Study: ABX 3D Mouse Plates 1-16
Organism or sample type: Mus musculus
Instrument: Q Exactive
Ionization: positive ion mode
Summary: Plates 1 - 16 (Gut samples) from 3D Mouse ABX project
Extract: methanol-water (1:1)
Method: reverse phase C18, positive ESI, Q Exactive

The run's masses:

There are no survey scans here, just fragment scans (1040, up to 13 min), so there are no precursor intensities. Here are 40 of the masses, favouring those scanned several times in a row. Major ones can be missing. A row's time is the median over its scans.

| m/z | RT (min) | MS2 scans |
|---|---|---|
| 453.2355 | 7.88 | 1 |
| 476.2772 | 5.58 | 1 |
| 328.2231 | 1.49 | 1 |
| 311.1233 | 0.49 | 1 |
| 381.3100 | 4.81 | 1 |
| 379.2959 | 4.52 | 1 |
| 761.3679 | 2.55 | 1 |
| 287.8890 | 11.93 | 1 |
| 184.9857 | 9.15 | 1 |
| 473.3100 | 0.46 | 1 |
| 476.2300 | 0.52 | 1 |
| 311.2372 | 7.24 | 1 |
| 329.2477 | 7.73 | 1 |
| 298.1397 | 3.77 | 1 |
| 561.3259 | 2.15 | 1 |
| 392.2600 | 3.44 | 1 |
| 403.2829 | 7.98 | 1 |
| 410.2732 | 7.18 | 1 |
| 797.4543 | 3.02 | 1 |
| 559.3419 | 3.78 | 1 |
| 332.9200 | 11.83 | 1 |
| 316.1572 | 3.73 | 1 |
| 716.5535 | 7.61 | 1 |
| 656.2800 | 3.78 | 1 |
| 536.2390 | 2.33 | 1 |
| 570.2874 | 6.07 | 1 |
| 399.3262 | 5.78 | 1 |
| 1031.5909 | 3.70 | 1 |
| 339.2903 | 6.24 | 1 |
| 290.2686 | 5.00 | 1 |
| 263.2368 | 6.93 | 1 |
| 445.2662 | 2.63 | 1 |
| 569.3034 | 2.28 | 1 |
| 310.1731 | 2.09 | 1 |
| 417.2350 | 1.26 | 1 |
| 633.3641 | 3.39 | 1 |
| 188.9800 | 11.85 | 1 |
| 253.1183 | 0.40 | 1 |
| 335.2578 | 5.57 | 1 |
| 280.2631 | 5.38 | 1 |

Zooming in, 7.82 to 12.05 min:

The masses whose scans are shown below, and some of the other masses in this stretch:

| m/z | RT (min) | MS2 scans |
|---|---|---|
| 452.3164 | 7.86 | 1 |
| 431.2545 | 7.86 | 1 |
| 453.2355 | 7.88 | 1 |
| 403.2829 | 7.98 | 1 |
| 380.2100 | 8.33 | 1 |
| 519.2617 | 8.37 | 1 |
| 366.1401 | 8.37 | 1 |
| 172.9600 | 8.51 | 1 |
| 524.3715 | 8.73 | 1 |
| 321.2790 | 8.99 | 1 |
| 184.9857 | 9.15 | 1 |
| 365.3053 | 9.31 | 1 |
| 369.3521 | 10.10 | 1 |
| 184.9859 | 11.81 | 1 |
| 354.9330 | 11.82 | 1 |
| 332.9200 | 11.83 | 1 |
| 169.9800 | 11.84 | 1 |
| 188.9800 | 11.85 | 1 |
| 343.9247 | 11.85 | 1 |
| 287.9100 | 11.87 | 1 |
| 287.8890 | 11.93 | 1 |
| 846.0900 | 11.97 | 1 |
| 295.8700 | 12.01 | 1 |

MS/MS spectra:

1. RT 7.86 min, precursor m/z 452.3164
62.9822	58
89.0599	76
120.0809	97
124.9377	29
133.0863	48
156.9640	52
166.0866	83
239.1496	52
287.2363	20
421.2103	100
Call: Likely the lipid FA 20:4 amide of phenylalanine (C29H41NO3, [M+H]+). Confidence 0.77.
Annotated peaks: 287.2363 = C20H31O+ | 166.0866 = C9H12NO2+ | 120.0809 = C8H10N+

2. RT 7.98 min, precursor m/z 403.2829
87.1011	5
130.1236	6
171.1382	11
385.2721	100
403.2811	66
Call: Tentative composition C23H40NaO4+. A better scan would help confirm this. Confidence 0.79.
Annotated peaks: 403.2811 = precursor | 385.2721 = C23H38NaO3+ loss of H2O | 171.1382 = C10H19O2+

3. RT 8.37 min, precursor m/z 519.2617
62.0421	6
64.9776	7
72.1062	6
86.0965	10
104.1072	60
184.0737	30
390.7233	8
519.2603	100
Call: By mass alone: 104.1072 C5H14NO+, 86.0965 C5H12N+. Possible markers: 104.1072 (choline).

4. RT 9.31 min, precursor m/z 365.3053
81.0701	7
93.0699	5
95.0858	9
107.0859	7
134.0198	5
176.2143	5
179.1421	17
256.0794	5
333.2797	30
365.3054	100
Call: Tentative composition C23H41O3+. Confidence 0.88.
Candidates for C23H40O3 [M+H]+, with the chance of each: CCCCCc1oc(CCCCCCCCCCC(=O)OC)c(C)c1C (8%) | something else (92%)
Annotated peaks: 365.3054 = precursor | 333.2797 = C22H37O2+ loss of CH4O | 107.0859 = C8H11+ | 95.0858 = C7H11+ | 93.0699 = C7H9+ | 81.0701 = C6H9+

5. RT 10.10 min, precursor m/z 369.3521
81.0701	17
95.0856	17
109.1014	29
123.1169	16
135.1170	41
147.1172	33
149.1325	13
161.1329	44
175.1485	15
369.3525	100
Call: Tentatively 5-beta-cholestan-3-beta,6-beta-diol, CC(C)CCCC(C)C1CCC2C3CC(O)C4CC(O)CCC4(C)C3CCC12C or a related isomer (C27H48O2, [M+H-2H2O]+). Confidence 0.66.
Annotated peaks: 369.3525 = precursor | 175.1485 = C13H19+ | 161.1329 = C12H17+ | 149.1325 = C11H17+ | 147.1172 = C11H15+ | 135.1170 = C10H15+ | 123.1169 = C9H15+ | 109.1014 = C8H13+ | 95.0856 = C7H11+ | 81.0701 = C6H9+

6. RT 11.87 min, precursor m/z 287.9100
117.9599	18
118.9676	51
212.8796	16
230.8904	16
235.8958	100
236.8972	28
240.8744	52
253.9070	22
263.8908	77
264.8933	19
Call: Reads as inorganic or metal-containing ion. Confidence 0.80.

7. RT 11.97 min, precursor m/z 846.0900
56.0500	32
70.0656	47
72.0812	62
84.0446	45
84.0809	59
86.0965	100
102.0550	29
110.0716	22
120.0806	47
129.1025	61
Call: By mass alone: 129.1025 C6H13N2O+, 120.0806 C8H10N+, 110.0716 C5H8N3+, 102.0550 C4H8NO2+, 86.0965 C5H12N+, 84.0809 C5H10N+, 84.0446 C4H6NO+, 72.0812 C4H10N+, 70.0656 C4H8N+, 56.0500 C3H6N+. Possible markers: 120.0806 (phenylalanine immonium), 110.0716 (histidine immonium), 86.0965 (leucine or isoleucine immonium).

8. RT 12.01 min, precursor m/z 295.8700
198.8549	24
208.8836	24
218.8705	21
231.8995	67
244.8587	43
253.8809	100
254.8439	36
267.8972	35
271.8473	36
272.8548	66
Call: Reads as inorganic or metal-containing ion. Confidence 0.80.

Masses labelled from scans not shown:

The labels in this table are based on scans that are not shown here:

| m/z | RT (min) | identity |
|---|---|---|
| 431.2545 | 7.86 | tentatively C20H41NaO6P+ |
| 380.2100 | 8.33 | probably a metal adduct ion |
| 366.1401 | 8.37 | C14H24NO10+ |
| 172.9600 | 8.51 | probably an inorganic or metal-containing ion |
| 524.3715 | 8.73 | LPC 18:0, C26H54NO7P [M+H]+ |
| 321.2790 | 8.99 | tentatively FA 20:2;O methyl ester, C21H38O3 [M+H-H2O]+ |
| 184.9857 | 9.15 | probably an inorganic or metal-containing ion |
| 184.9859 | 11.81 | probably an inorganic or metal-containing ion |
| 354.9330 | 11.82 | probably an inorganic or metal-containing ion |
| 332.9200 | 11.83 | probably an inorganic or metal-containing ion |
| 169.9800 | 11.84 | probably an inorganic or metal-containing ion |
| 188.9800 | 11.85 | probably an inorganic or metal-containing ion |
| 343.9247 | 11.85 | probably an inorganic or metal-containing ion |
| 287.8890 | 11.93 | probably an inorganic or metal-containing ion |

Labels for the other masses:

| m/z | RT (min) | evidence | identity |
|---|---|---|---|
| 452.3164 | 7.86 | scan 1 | likely FA 20:4 amide of phenylalanine, C29H41NO3 [M+H]+ |
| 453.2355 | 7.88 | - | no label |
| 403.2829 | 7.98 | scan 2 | tentatively C23H40NaO4+ |
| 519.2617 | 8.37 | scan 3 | no label |
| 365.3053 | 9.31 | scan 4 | tentatively C23H41O3+ |
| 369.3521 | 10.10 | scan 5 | tentatively 5-beta-cholestan-3-beta,6-beta-diol or an isomer, C27H48O2 [M+H-2H2O]+ |
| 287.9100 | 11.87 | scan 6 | probably an inorganic or metal-containing ion |
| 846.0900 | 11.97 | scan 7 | no label |
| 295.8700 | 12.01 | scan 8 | probably an inorganic or metal-containing ion |